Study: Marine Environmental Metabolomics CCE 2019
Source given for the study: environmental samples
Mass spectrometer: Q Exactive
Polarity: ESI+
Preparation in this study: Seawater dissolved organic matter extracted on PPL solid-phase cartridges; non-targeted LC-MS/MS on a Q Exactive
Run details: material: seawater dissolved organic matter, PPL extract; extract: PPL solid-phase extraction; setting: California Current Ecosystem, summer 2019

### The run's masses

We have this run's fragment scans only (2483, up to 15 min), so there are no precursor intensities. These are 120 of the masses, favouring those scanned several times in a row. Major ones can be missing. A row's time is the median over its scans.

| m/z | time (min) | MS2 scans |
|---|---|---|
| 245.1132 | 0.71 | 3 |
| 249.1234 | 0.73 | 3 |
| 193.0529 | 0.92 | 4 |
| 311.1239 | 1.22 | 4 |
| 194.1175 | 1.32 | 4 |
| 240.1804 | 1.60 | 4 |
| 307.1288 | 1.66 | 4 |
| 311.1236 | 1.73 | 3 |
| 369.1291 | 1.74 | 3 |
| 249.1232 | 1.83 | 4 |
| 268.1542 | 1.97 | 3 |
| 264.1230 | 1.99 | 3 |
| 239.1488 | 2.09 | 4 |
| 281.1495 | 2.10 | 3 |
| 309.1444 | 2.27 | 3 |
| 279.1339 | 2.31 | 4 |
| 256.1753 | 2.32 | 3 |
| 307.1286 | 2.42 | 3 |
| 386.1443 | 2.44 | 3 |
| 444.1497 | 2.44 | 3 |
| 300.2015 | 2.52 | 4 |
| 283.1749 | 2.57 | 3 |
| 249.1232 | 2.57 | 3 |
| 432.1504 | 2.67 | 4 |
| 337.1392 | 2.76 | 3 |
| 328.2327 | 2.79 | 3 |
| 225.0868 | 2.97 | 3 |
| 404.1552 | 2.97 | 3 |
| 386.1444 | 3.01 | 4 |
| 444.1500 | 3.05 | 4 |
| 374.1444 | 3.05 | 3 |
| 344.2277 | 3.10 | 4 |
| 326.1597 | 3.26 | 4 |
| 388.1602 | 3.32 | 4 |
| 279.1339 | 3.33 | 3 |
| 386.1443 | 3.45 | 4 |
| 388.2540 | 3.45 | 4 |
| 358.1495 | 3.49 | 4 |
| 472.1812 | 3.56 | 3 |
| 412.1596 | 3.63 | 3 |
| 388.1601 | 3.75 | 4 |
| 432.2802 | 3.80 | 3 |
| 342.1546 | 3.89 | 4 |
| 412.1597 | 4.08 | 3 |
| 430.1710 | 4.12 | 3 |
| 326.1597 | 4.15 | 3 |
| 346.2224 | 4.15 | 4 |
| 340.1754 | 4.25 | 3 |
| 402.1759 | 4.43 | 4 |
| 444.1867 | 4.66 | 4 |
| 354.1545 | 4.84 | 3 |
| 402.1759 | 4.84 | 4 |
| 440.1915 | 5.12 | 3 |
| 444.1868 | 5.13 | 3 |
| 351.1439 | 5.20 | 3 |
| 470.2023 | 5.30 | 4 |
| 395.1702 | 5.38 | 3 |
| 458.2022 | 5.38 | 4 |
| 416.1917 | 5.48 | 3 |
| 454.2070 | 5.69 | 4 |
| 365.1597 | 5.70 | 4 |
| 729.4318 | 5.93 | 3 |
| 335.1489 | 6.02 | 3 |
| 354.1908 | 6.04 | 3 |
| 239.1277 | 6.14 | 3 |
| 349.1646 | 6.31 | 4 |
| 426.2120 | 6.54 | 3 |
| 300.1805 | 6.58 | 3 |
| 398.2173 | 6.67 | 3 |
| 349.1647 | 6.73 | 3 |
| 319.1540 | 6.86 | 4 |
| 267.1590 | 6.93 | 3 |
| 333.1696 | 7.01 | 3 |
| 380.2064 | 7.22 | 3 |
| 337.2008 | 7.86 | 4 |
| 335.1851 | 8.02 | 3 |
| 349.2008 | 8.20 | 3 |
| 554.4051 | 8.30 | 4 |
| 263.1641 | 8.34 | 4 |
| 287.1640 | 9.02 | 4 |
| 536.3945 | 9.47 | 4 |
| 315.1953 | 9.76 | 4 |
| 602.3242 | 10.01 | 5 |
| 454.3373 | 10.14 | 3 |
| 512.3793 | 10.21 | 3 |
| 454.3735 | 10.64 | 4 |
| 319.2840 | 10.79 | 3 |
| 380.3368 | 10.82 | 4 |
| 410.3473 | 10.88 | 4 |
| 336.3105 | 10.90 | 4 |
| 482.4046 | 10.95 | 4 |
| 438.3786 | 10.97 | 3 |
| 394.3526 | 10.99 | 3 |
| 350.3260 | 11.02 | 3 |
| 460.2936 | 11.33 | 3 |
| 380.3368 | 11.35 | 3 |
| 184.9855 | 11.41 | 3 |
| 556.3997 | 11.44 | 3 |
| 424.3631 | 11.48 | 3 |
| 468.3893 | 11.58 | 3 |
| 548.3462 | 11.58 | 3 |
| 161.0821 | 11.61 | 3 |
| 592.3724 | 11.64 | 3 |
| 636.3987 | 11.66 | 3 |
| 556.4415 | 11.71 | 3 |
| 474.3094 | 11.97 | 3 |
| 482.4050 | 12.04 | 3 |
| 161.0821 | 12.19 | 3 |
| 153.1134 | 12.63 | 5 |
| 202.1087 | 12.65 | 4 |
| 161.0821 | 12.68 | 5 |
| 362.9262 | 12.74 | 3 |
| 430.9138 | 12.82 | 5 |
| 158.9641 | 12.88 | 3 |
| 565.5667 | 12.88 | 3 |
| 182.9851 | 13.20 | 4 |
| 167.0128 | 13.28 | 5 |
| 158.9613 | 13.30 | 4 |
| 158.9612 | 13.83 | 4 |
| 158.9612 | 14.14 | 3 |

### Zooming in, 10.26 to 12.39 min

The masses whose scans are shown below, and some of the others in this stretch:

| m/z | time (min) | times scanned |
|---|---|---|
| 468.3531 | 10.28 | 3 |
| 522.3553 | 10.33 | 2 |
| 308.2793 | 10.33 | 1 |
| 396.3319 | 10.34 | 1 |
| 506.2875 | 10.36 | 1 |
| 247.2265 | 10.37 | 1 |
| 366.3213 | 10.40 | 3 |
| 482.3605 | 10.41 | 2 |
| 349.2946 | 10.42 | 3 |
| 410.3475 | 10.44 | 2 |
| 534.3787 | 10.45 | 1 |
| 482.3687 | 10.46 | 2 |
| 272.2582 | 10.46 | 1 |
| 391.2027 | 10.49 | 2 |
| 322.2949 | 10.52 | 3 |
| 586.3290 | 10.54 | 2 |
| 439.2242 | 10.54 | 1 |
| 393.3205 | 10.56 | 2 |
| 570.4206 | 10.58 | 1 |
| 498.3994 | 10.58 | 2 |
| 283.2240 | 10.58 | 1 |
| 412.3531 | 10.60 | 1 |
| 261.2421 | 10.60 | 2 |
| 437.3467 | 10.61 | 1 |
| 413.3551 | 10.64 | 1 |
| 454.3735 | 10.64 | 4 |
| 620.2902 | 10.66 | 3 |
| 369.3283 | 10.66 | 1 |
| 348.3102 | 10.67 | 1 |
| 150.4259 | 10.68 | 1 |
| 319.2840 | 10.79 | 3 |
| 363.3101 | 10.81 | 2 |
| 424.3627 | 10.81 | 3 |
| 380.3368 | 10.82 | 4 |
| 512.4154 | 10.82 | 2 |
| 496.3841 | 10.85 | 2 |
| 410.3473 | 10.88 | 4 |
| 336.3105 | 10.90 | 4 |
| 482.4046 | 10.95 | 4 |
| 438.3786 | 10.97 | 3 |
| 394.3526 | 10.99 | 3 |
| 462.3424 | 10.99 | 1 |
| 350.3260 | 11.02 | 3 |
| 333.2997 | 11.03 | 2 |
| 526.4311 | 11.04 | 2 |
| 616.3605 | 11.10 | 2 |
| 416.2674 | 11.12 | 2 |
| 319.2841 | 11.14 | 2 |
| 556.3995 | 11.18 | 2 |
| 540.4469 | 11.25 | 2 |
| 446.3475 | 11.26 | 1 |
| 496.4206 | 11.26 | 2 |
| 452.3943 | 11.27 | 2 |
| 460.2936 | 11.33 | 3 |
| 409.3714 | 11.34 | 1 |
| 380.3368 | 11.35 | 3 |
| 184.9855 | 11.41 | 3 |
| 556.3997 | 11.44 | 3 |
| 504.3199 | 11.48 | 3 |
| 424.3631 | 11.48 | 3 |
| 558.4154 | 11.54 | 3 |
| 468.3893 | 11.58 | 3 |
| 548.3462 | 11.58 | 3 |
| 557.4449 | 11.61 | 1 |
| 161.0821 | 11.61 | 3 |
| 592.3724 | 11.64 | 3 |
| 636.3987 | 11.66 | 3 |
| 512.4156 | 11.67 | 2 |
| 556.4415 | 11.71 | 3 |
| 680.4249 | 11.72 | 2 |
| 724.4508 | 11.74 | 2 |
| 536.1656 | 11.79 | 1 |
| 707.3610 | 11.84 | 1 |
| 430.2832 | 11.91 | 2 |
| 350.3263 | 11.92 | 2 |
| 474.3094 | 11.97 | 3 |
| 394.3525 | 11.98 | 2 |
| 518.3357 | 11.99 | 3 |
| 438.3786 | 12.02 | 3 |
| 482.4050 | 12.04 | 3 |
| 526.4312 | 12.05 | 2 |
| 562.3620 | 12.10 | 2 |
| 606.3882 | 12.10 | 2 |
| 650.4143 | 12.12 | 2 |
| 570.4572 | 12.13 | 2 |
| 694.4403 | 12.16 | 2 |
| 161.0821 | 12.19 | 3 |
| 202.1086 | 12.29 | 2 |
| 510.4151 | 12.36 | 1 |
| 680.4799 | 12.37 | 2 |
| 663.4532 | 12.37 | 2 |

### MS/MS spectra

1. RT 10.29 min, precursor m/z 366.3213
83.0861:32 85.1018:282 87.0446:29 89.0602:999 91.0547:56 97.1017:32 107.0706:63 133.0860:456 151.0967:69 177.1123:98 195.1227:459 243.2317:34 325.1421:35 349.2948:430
Tentatively 2-[2-[2-(2-undecoxyethoxy)ethoxy]ethoxy]ethanol, CCCCCCCCCCCOCCOCCOCCOCCO or a related isomer (C19H40O5, [M+NH4]+). (p = 0.51). Class: Organooxygen compounds.
Ranked candidates for C19H40O5 [M+NH4]+: 2-[2-[2-(2-undecoxyethoxy)ethoxy]ethoxy]ethanol, CCCCCCCCCCCOCCOCCOCCOCCO, p=27%; none of these, p=73%
Peak assignments: 349.2948 C19H41O5+ (loss of NH3); 195.1227 C8H19O5+ (loss of C11H25N); 151.0967 C6H15O4+; 107.0706 C4H11O3+; 91.0547 C7H7+; 85.1018 C6H13+

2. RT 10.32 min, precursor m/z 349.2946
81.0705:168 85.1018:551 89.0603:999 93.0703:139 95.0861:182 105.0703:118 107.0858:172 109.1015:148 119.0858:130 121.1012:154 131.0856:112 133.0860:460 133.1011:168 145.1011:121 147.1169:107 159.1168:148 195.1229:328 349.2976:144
Tentatively 2-[2-[2-(2-undecoxyethoxy)ethoxy]ethoxy]ethanol, CCCCCCCCCCCOCCOCCOCCOCCO or a related isomer (C19H40O5, [M+H]+). (p = 0.51). Class: Organooxygen compounds.
Peak assignments: 349.2976 precursor; 195.1229 C8H19O5+ (loss of C11H22); 159.1168 C12H15+; 147.1169 C11H15+; 131.0856 C10H11+; 121.1012 C9H13+; 119.0858 C9H11+; 109.1015 C8H13+; 107.0858 C8H11+; 105.0703 C8H9+; 95.0861 C7H11+; 93.0703 C7H9+; 85.1018 C6H13+; 81.0705 C6H9+

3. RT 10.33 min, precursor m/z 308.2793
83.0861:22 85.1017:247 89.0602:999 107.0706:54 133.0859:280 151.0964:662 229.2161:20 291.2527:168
Tentatively 2-[2-(2-decoxyethoxy)ethoxy]ethanol, CCCCCCCCCCOCCOCCOCCO or a related isomer (C16H34O4, [M+NH4]+). (p = 0.56). Class: Organooxygen compounds.
Peak assignments: 291.2527 C16H35O4+ (loss of NH3); 151.0964 C6H15O4+ (loss of C10H23N); 107.0706 C4H11O3+; 85.1017 C6H13+

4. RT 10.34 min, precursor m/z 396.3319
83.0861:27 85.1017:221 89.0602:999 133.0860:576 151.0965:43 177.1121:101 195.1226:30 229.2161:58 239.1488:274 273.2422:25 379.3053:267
Tentatively 2-[2-[2-[2-(2-decoxyethoxy)ethoxy]ethoxy]ethoxy]ethanol, CCCCCCCCCCOCCOCCOCCOCCOCCO or a related isomer (C20H42O6, [M+NH4]+). (p = 0.51). Class: Organooxygen compounds.
Peak assignments: 379.3053 C20H43O6+ (loss of NH3); 239.1488 C10H23O6+ (loss of C10H23N); 177.1121 C8H17O4+; 151.0965 C6H15O4+; 89.0602 C4H9O2+; 85.1017 C6H13+

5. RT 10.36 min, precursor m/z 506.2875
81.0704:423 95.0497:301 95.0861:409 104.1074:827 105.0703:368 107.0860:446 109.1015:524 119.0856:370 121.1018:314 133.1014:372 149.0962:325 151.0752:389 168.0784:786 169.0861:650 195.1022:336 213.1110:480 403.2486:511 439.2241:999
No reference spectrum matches. Formula: undetermined. Small ions: 149.0962 C10H13O+, 121.1018 C9H13+, 119.0856 C9H11+, 109.1015 C8H13+, 107.0860 C8H11+, 105.0703 C8H9+, 104.1074 C5H14NO+, 95.0861 C7H11+, 95.0497 C6H7O+, 81.0704 C6H9+.

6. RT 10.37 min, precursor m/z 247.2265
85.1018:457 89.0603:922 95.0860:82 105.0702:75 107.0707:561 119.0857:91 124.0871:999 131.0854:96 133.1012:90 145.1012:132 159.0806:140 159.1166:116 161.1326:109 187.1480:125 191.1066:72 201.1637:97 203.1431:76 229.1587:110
C14H31O3+; most likely C14H30O3 as [M+H]+. No structure assigned. (p = 0.86).
Peak assignments: 107.0707 C4H11O3+ (loss of C10H20); 95.0860 C7H11+; 85.1018 C6H13+ (loss of C8H18O3)

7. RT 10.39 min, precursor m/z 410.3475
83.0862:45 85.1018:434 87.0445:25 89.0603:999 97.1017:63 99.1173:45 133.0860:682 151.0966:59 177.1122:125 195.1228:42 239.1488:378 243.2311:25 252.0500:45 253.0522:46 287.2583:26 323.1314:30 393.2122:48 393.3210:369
Tentatively 2-[2-[2-[2-(2-undecoxyethoxy)ethoxy]ethoxy]ethoxy]ethanol, CCCCCCCCCCCOCCOCCOCCOCCOCCO or a related isomer (C21H44O6, [M+NH4]+). (p = 0.66). Class: Organooxygen compounds.
Peak assignments: 393.3210 C21H45O6+ (loss of NH3); 239.1488 C10H23O6+ (loss of C11H25N); 195.1228 C8H19O5+; 151.0966 C6H15O4+; 99.1173 C7H15+; 97.1017 C7H13+; 85.1018 C6H13+; 83.0862 C6H11+

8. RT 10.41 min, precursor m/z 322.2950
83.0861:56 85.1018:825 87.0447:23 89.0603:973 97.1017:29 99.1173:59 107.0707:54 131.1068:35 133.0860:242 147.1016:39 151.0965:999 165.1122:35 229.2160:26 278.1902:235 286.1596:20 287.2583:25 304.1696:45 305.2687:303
Tentatively 2-[2-(2-undecoxyethoxy)ethoxy]ethanol, CCCCCCCCCCCOCCOCCOCCO or a related isomer (C17H36O4, [M+NH4]+). (p = 0.68). Class: Organooxygen compounds.
Peak assignments: 305.2687 C17H37O4+ (loss of NH3); 151.0965 C6H15O4+ (loss of C11H25N); 107.0707 C4H11O3+; 99.1173 C7H15+; 85.1018 C6H13+; 83.0861 C6H11+

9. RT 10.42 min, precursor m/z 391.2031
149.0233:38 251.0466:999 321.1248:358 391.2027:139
C22H32O4P+; most likely C22H31O4P as [M+H]+. No structure assigned. (p = 0.99). Class: Organic phosphoric acids and derivatives.
Ranked candidates for C22H31O4P [M+H]+: bis[4-(2-methylbutan-2-yl)phenyl] hydrogen phosphate, CCC(C)(C)c1ccc(OP(=O)(O)Oc2ccc(C(C)(C)CC)cc2)cc1, p=11%; none of these, p=89%
Peak assignments: 391.2027 precursor; 321.1248 C17H22O4P+ (loss of C5H10); 251.0466 C12H12O4P+ (loss of C10H20)

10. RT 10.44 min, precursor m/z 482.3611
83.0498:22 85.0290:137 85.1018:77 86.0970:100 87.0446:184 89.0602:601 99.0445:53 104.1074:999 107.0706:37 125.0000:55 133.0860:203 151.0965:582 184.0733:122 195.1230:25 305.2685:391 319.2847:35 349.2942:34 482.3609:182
C24H53NO6P+; most likely C24H52NO6P as [M+H]+. No structure assigned. (p = 0.85).
Peak assignments: 482.3609 precursor; 184.0733 C5H15NO4P+; 125.0000 C2H6O4P+; 104.1074 C5H14NO+; 99.0445 C5H7O2+; 87.0446 C4H7O2+; 86.0970 C5H12N+; 85.1018 C6H13+; 85.0290 C4H5O2+

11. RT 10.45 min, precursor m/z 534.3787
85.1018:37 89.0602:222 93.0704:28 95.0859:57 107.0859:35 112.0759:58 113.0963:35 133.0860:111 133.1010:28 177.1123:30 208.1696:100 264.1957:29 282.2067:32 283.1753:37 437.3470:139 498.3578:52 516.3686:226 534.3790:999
C31H52NO6+; most likely C31H51NO6 as [M+H]+. No structure assigned. (p = 0.71).
Peak assignments: 534.3790 precursor; 516.3686 C31H50NO5+ (loss of H2O); 498.3578 C31H48NO4+ (loss of 2 H2O); 282.2067 C16H28NO3+; 264.1957 C16H26NO2+; 208.1696 C13H22NO+; 113.0963 C7H13O+; 112.0759 C6H10NO+; 107.0859 C8H11+; 95.0859 C7H11+; 93.0704 C7H9+; 85.1018 C6H13+

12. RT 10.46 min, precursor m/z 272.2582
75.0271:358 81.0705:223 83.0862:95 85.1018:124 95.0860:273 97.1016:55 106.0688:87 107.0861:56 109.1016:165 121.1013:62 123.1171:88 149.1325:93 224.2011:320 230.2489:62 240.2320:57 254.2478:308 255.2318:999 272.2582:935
Tentatively Myristoyl Ethanolamide, CCCCCCCCCCCCCC(=O)NCCO or a related isomer (C16H33NO2, [M+H]+). (p = 0.61). Class: Organonitrogen compounds.
Peak assignments: 272.2582 precursor; 255.2318 C16H31O2+ (loss of NH3); 254.2478 C16H32NO+ (loss of H2O); 240.2320 C15H30NO+ (loss of CH4O); 230.2489 C14H32NO+ (loss of C2H2O); 224.2011 C14H26NO+; 149.1325 C11H17+; 123.1171 C9H15+; 121.1013 C9H13+; 109.1016 C8H13+; 107.0861 C8H11+; 97.1016 C7H13+ (loss of C9H21NO2); 95.0860 C7H11+; 85.1018 C6H13+ (loss of C10H21NO2); 83.0862 C6H11+ (loss of C10H23NO2); 81.0705 C6H9+

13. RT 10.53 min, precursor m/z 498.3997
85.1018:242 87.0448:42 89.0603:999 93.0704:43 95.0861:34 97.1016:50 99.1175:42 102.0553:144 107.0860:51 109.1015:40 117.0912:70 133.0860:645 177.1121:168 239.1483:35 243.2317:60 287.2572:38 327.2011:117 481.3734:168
Tentatively CCCCCCCCCCCOCCOCCOCCOCCOCCOCCOCCO or a related isomer (C25H52O8, [M+NH4]+). (p = 0.50). Class: Organooxygen compounds.
Ranked candidates for C25H52O8 [M+NH4]+: CCCCCCCCCCCOCCOCCOCCOCCOCCOCCOCCO, p=37%; none of these, p=63%
Peak assignments: 481.3734 C25H53O8+ (loss of NH3); 327.2011 C14H31O8+ (loss of C11H25N); 243.2317 C15H31O2+; 177.1121 C8H17O4+; 117.0912 C6H13O2+; 109.1015 C8H13+; 107.0860 C8H11+; 99.1175 C7H15+; 97.1016 C7H13+; 93.0704 C7H9+; 89.0603 C4H9O2+; 87.0448 C4H7O2+; 85.1018 C6H13+

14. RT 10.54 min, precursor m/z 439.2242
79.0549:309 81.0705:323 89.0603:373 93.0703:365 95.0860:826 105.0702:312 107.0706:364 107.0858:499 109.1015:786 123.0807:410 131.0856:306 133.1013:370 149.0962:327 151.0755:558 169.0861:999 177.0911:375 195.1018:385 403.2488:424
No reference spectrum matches. Tentative formulas, best first: C23H36O6P+ 0.52. If right, neutral C23H35O6P, [M+H]+. Under C23H36O6P+: fragments: 195.1018 C11H15O3+, 177.0911 C11H13O2+, 169.0861 C9H13O3+, 151.0755 C9H11O2+, 149.0962 C10H13O+, 131.0856 C10H11+, 123.0807 C8H11O+, 109.1015 C8H13+, 107.0858 C8H11+, 107.0706 C4H11O3+, 105.0702 C8H9+, 95.0860 C7H11+, 93.0703 C7H9+, 81.0705 C6H9+, 79.0549 C6H7+.

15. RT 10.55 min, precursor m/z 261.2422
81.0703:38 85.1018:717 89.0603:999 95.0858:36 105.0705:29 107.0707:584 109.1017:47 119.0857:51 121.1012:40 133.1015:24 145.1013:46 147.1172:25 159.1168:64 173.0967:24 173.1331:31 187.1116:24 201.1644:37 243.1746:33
Tentatively 2-(2-undecoxyethoxy)ethanol, CCCCCCCCCCCOCCOCCO or a related isomer (C15H32O3, [M+H]+). (p = 0.50).
Ranked candidates for C15H32O3 [M+H]+: 2-(2-undecoxyethoxy)ethanol, CCCCCCCCCCCOCCOCCO, p=24%; none of these, p=76%
Peak assignments: 109.1017 C8H13+; 107.0707 C4H11O3+ (loss of C11H22); 85.1018 C6H13+ (loss of C9H20O3)

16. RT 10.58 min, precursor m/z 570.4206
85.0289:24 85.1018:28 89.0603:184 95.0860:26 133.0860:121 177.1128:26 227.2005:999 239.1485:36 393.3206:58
[M+NH4]+ of C28H56O10; probably CCCCCCCCCCCC(=O)OCCOCCOCCOCCOCCOCCOCCOCCO or a near isomer. (p = 0.74). Class: Fatty Acyls.
Peak assignments: 393.3206 C21H45O6+ (loss of C7H15NO4); 227.2005 C14H27O2+; 89.0603 C4H9O2+

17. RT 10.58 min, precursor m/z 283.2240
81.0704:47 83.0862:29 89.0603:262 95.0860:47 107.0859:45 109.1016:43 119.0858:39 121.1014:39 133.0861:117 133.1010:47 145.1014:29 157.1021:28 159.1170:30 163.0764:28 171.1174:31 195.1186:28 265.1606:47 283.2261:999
Appears at about the same time as scan 15, and together they fit one molecule, C15H32O3, as [M+H]+ there and [M+Na]+ here. That would make the ion C15H32NaO3+.
Peak assignments: 283.2261 precursor; 121.1014 C9H13+; 109.1016 C8H13+; 107.0859 C8H11+; 95.0860 C7H11+; 83.0862 C6H11+; 81.0704 C6H9+

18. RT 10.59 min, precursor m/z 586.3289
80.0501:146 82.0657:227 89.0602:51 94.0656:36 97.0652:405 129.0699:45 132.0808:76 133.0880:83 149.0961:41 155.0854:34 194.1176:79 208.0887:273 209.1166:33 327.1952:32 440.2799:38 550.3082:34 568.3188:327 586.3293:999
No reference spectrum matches. Formula: undetermined. Losses from the precursor: H2O to 568.3188. Small ions: 155.0854 C12H11+, 149.0961 C10H13O+, 132.0808 C9H10N+, 129.0699 C10H9+, 97.0652 C6H9O+, 94.0656 C6H8N+, 89.0602 C4H9O2+, 82.0657 C5H8N+, 80.0501 C5H6N+.

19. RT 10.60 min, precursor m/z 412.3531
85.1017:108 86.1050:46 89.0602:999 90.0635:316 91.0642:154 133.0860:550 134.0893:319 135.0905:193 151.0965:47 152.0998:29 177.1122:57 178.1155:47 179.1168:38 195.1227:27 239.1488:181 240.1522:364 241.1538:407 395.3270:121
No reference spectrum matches. Formula: undetermined. Losses from the precursor: NH3 to 395.3270. Small ions: 89.0602 C4H9O2+, 85.1017 C6H13+.

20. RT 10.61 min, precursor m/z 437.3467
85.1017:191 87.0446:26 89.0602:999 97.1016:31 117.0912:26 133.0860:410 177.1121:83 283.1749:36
Tentatively CCCCCCCCCCCOCCOCCOCCOCCOCCOCCO or a related isomer (C23H48O7, [M+H]+). (p = 0.58). Class: Organooxygen compounds.
Peak assignments: 177.1121 C8H17O4+; 89.0602 C4H9O2+; 85.1017 C6H13+

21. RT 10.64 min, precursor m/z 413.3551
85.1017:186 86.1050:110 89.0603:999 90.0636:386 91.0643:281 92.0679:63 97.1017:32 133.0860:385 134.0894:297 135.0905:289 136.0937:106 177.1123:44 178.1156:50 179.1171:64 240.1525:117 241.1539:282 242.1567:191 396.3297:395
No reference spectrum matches. Formula: undetermined. Losses from the precursor: NH3 to 396.3297. Small ions: 89.0603 C4H9O2+, 85.1017 C6H13+.

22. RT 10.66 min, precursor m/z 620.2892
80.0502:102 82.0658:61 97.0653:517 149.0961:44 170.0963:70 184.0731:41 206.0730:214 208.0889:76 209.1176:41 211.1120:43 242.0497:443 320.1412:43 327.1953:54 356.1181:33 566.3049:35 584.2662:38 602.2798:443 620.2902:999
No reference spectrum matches. Formula: undetermined. Losses from the precursor: H2O to 602.2798. Small ions: 170.0963 C12H12N+, 149.0961 C10H13O+, 97.0653 C6H9O+, 82.0658 C5H8N+, 80.0502 C5H6N+.

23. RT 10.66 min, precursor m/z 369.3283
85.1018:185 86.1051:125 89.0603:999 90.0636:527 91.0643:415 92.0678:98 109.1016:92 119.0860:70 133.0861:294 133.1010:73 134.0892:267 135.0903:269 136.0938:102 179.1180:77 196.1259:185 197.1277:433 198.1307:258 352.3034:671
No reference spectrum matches. Formula: undetermined. Losses from the precursor: NH3 to 352.3034. Small ions: 119.0860 C9H11+, 109.1016 C8H13+, 89.0603 C4H9O2+, 85.1018 C6H13+.

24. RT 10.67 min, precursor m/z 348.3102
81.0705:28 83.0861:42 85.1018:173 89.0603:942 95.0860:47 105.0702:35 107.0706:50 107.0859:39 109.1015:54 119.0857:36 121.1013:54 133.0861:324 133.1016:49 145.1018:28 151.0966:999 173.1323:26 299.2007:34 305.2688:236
Best ion formula, uncertain: C19H42NO4+. (p = 0.62).
Ranked candidates for C19H41NO4 [M+H]+: 2-[2-[2-(2-undecoxyethoxy)ethoxy]ethoxy]ethanamine, CCCCCCCCCCCOCCOCCOCCOCCN, p=14%; none of these, p=86%
Peak assignments: 305.2688 C17H37O4+ (loss of C2H5N); 151.0966 C6H15O4+ (loss of C13H27N); 121.1013 C9H13+; 109.1015 C8H13+; 107.0706 C4H11O3+; 95.0860 C7H11+; 85.1018 C6H13+; 83.0861 C6H11+

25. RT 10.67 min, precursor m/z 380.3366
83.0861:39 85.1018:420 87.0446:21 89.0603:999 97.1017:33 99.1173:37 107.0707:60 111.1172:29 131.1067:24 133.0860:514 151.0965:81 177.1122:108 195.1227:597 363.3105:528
[M+NH4]+ of C20H42O5; probably 3,6,9,12-Tetraoxatetracosan-1-ol, CCCCCCCCCCCCOCCOCCOCCOCCO or a near isomer. (p = 0.83). Class: Organooxygen compounds.
Peak assignments: 363.3105 C20H43O5+ (loss of NH3); 195.1227 C8H19O5+ (loss of C12H27N); 151.0965 C6H15O4+; 107.0707 C4H11O3+; 85.1018 C6H13+

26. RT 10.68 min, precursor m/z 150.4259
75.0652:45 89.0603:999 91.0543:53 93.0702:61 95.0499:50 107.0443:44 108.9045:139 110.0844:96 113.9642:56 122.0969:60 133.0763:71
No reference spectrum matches. Formula: undetermined.

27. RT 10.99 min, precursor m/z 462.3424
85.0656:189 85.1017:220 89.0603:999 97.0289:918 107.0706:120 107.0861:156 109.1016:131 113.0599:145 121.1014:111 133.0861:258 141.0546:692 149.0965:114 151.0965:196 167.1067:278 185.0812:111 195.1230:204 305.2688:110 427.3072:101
C24H48NO7+; most likely C24H44O7 as [M+NH4]+. No structure assigned. (p = 0.82).
Peak assignments: 427.3072 C24H43O6+ (loss of H2O + NH3); 305.2688 C17H37O4+ (loss of C7H11NO3); 195.1230 C8H19O5+; 185.0812 C9H13O4+; 167.1067 C10H15O2+; 151.0965 C6H15O4+; 149.0965 C10H13O+; 141.0546 C7H9O3+; 121.1014 C9H13+; 113.0599 C6H9O2+; 109.1016 C8H13+; 107.0861 C8H11+; 107.0706 C4H11O3+; 97.0289 C5H5O2+; 85.1017 C6H13+; 85.0656 C5H9O+

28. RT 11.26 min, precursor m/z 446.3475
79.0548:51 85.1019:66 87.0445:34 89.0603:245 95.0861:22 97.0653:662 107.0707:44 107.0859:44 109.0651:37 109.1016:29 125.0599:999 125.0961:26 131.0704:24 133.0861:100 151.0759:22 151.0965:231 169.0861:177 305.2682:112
C24H48NO6+; most likely C24H44O6 as [M+NH4]+. No structure assigned. (p = 0.89).
Peak assignments: 169.0861 C9H13O3+; 151.0965 C6H15O4+; 125.0599 C7H9O2+; 107.0859 C8H11+; 107.0707 C4H11O3+; 97.0653 C6H9O+; 85.1019 C6H13+; 79.0548 C6H7+

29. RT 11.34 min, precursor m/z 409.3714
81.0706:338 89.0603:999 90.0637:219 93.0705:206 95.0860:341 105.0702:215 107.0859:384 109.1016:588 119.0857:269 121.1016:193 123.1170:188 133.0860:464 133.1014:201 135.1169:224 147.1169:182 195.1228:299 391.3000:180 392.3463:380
Tentatively 2-[2-[2-(2-tetradecoxyethoxy)ethoxy]ethoxy]ethanol, CCCCCCCCCCCCCCOCCOCCOCCOCCO or a related isomer (C22H46O5, [M+NH4]+). The selected precursor is its M+1 isotope peak. (p = 0.55)

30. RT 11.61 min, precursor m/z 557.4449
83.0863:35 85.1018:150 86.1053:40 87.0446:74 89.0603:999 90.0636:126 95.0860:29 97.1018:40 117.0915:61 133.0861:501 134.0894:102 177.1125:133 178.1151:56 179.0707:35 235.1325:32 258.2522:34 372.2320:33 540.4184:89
Tentatively Octaethylene glycol monododecyl ether, CCCCCCCCCCCCOCCOCCOCCOCCOCCOCCOCCOCCO or a related isomer (C28H58O9, [M+NH4]+). The selected precursor is its M+1 isotope peak. (p = 0.61)

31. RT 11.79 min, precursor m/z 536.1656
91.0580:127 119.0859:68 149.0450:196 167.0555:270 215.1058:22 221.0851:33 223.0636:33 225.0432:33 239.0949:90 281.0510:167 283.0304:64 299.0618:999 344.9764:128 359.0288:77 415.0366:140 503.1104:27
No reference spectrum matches. Formula: undetermined. Small ions: 149.0450 C5H9O5+, 119.0859 C9H11+.

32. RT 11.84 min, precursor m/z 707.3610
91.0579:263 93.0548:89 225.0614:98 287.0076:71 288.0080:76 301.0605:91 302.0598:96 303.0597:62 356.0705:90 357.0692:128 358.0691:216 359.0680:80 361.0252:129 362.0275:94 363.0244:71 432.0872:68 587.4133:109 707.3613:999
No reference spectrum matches. Formula: undetermined. Small ions: 93.0548 C3H9O3+.

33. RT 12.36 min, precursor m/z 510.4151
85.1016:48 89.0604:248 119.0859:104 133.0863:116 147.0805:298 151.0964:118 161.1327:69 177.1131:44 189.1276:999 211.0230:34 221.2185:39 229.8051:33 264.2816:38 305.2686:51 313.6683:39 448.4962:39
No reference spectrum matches. Formula: undetermined. Small ions: 161.1327 C12H17+, 119.0859 C9H11+, 89.0604 C4H9O2+.

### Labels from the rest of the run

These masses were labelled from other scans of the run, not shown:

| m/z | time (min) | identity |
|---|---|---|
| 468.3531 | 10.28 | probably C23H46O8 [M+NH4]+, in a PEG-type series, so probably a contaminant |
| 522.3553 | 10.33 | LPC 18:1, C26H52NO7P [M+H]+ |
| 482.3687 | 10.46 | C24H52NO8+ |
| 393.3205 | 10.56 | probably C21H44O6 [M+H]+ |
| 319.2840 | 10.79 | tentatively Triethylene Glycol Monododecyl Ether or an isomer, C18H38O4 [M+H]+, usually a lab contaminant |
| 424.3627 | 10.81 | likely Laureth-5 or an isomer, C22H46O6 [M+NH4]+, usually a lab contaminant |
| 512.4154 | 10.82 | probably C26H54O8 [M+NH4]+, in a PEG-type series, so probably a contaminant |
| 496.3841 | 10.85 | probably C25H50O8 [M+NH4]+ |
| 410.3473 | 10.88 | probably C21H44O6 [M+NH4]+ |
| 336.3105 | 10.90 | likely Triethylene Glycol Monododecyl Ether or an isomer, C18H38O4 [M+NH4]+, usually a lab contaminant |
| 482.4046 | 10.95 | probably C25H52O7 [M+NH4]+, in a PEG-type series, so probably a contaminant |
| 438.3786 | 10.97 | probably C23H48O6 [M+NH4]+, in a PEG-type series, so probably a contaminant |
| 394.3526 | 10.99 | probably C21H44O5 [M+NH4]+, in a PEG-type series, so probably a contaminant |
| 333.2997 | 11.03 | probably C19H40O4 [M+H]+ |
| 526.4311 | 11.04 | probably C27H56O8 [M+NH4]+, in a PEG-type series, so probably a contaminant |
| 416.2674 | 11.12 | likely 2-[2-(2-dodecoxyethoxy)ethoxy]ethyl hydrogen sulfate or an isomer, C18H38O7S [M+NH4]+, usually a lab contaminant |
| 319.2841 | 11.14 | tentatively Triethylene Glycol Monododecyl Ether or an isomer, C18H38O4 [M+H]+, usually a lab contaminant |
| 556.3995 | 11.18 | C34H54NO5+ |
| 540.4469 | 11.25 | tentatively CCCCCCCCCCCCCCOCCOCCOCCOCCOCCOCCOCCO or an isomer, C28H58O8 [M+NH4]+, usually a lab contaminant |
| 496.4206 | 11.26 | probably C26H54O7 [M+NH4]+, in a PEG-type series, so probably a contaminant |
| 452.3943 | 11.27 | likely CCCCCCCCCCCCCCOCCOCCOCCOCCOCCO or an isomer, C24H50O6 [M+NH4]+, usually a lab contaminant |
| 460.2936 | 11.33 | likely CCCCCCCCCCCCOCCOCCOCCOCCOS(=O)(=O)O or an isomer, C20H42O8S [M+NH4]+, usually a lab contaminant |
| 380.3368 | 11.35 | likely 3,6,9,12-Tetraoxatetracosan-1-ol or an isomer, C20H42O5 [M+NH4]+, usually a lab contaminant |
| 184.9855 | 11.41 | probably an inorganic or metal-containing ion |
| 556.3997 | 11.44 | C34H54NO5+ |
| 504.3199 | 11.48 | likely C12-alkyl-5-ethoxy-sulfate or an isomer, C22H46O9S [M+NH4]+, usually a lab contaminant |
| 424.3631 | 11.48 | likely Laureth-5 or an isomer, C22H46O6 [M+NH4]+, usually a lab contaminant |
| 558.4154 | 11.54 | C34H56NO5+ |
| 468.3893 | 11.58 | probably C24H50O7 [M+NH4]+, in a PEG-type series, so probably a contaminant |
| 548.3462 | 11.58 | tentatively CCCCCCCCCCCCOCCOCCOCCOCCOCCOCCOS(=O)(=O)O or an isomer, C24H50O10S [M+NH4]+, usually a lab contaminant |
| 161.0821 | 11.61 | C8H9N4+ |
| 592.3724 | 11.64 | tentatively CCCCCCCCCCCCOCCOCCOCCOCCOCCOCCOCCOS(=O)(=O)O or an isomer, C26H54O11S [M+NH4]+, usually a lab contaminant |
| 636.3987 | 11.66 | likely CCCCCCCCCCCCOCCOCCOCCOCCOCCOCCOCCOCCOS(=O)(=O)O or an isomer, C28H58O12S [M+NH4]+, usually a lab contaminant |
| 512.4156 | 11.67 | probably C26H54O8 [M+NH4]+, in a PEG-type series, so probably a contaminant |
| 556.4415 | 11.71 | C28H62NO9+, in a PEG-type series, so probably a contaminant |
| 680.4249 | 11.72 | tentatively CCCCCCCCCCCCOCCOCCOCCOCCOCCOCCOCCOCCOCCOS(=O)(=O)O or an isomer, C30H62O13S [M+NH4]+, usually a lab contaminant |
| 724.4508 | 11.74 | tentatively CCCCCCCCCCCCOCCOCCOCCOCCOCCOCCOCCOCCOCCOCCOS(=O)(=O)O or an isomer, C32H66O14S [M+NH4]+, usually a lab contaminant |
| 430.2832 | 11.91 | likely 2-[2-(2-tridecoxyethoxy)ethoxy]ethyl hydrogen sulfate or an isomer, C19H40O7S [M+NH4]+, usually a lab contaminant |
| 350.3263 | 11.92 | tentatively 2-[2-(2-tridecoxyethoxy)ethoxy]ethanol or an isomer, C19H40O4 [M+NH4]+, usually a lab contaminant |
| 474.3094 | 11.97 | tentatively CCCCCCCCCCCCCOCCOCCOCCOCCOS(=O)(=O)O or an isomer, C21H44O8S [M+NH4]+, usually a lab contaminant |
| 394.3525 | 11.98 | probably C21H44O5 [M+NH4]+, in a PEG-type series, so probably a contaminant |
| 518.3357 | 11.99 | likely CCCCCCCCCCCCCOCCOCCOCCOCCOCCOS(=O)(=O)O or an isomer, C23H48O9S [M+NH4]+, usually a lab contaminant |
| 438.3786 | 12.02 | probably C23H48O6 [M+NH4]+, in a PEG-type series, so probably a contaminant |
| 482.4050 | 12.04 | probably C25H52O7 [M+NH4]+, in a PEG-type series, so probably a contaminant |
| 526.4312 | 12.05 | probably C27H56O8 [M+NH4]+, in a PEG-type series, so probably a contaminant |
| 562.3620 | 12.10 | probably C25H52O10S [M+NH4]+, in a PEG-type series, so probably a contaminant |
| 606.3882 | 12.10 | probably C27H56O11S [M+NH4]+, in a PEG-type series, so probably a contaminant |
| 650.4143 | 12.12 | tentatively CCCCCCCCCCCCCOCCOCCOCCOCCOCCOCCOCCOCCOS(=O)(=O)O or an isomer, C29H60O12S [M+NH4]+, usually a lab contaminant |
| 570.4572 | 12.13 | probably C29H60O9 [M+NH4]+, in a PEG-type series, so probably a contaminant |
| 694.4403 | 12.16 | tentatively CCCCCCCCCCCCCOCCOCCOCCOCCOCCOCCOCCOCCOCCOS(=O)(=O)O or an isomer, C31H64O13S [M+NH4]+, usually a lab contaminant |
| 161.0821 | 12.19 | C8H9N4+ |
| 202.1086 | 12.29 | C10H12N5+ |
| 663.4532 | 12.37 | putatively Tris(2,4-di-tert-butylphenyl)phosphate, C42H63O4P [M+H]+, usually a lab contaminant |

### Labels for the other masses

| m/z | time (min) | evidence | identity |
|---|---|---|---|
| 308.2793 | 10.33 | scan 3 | tentatively 2-[2-(2-decoxyethoxy)ethoxy]ethanol or an isomer, C16H34O4 [M+NH4]+, usually a lab contaminant |
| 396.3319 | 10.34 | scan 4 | tentatively 2-[2-[2-[2-(2-decoxyethoxy)ethoxy]ethoxy]ethoxy]ethanol or an isomer, C20H42O6 [M+NH4]+, usually a lab contaminant |
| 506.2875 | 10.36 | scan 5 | not assigned |
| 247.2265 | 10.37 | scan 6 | probably C14H30O3 [M+H]+ |
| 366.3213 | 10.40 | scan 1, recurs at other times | tentatively 2-[2-[2-(2-undecoxyethoxy)ethoxy]ethoxy]ethanol or an isomer, C19H40O5 [M+NH4]+, usually a lab contaminant (perhaps background, or a peak's tail) |
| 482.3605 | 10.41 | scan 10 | probably C24H52NO6P [M+H]+ |
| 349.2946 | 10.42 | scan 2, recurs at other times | tentatively 2-[2-[2-(2-undecoxyethoxy)ethoxy]ethoxy]ethanol or an isomer, C19H40O5 [M+H]+, usually a lab contaminant (perhaps background, or a peak's tail) |
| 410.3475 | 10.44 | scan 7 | tentatively 2-[2-[2-[2-(2-undecoxyethoxy)ethoxy]ethoxy]ethoxy]ethanol or an isomer, C21H44O6 [M+NH4]+, usually a lab contaminant |
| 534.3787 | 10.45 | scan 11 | probably C31H51NO6 [M+H]+ |
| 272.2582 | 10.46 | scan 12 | tentatively Myristoyl Ethanolamide or an isomer, C16H33NO2 [M+H]+ |
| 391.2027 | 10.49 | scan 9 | probably C22H31O4P [M+H]+ |
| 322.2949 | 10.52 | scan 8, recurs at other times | tentatively 2-[2-(2-undecoxyethoxy)ethoxy]ethanol or an isomer, C17H36O4 [M+NH4]+, usually a lab contaminant (perhaps background, or a peak's tail) |
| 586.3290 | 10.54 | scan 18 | not assigned |
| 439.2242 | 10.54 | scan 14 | not assigned |
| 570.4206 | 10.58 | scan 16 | likely CCCCCCCCCCCC(=O)OCCOCCOCCOCCOCCOCCOCCOCCO or an isomer, C28H56O10 [M+NH4]+, usually a lab contaminant |
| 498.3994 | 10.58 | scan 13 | tentatively CCCCCCCCCCCOCCOCCOCCOCCOCCOCCOCCO or an isomer, C25H52O8 [M+NH4]+, usually a lab contaminant |
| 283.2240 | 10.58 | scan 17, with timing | probably [M+Na]+ of the molecule that gives 261.2421 (tentatively 2-(2-undecoxyethoxy)ethanol or an isomer), usually a lab contaminant |
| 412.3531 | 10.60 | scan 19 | not assigned |
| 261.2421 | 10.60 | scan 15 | tentatively 2-(2-undecoxyethoxy)ethanol or an isomer, C15H32O3 [M+H]+, usually a lab contaminant |
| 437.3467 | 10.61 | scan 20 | tentatively CCCCCCCCCCCOCCOCCOCCOCCOCCOCCO or an isomer, C23H48O7 [M+H]+, usually a lab contaminant |
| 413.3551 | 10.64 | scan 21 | not assigned |
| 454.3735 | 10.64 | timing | probably [M+NH4]+ of the molecule that gives 437.3467 (tentatively CCCCCCCCCCCOCCOCCOCCOCCOCCOCCO or an isomer), usually a lab contaminant |
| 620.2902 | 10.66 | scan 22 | not assigned |
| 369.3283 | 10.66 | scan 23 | not assigned |
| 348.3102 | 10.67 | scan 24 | tentatively C19H42NO4+ |
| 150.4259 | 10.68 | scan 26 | not assigned |
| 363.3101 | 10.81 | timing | probably [M+H]+ of the molecule that gives 380.3368 (likely 3,6,9,12-Tetraoxatetracosan-1-ol or an isomer), usually a lab contaminant |
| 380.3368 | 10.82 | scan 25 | likely 3,6,9,12-Tetraoxatetracosan-1-ol or an isomer, C20H42O5 [M+NH4]+, usually a lab contaminant |
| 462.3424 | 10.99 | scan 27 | probably C24H44O7 [M+NH4]+ |
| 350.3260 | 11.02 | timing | probably [M+NH4]+ of the molecule that gives 333.2997 (C19H40O4) |
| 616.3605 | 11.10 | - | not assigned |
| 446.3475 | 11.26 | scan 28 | probably C24H44O6 [M+NH4]+ |
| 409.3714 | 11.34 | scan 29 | perhaps an isotope peak of C22H50NO5+ |
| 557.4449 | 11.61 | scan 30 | perhaps an isotope peak of C28H62NO9+ |
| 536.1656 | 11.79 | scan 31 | not assigned |
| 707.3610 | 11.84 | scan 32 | not assigned |
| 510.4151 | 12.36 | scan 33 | not assigned |
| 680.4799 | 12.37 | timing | probably [M+NH4]+ of the molecule that gives 663.4532 (putatively Tris(2,4-di-tert-butylphenyl)phosphate), usually a lab contaminant |

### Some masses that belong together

- At 10.60 min, 2 masses probably come from one molecule, tentatively 2-(2-undecoxyethoxy)ethanol or an isomer (C15H32O3), usually a lab contaminant: 261.2421 [M+H]+ and 283.2240 [M+Na]+.
- At 10.61 min, 2 masses probably come from one molecule, tentatively CCCCCCCCCCCOCCOCCOCCOCCOCCOCCO or an isomer (C23H48O7), usually a lab contaminant: 437.3467 [M+H]+ and 454.3735 [M+NH4]+.
- At 10.82 min, 2 masses probably come from one molecule, likely 3,6,9,12-Tetraoxatetracosan-1-ol or an isomer (C20H42O5), usually a lab contaminant: 380.3368 [M+NH4]+ and 363.3101 [M+H]+.
- At 11.03 min, 2 masses probably come from one molecule, C19H40O4: 333.2997 [M+H]+ and 350.3260 [M+NH4]+.
- At 12.37 min, 2 masses probably come from one molecule, putatively Tris(2,4-di-tert-butylphenyl)phosphate (C42H63O4P), usually a lab contaminant: 663.4532 [M+H]+ and 680.4799 [M+NH4]+.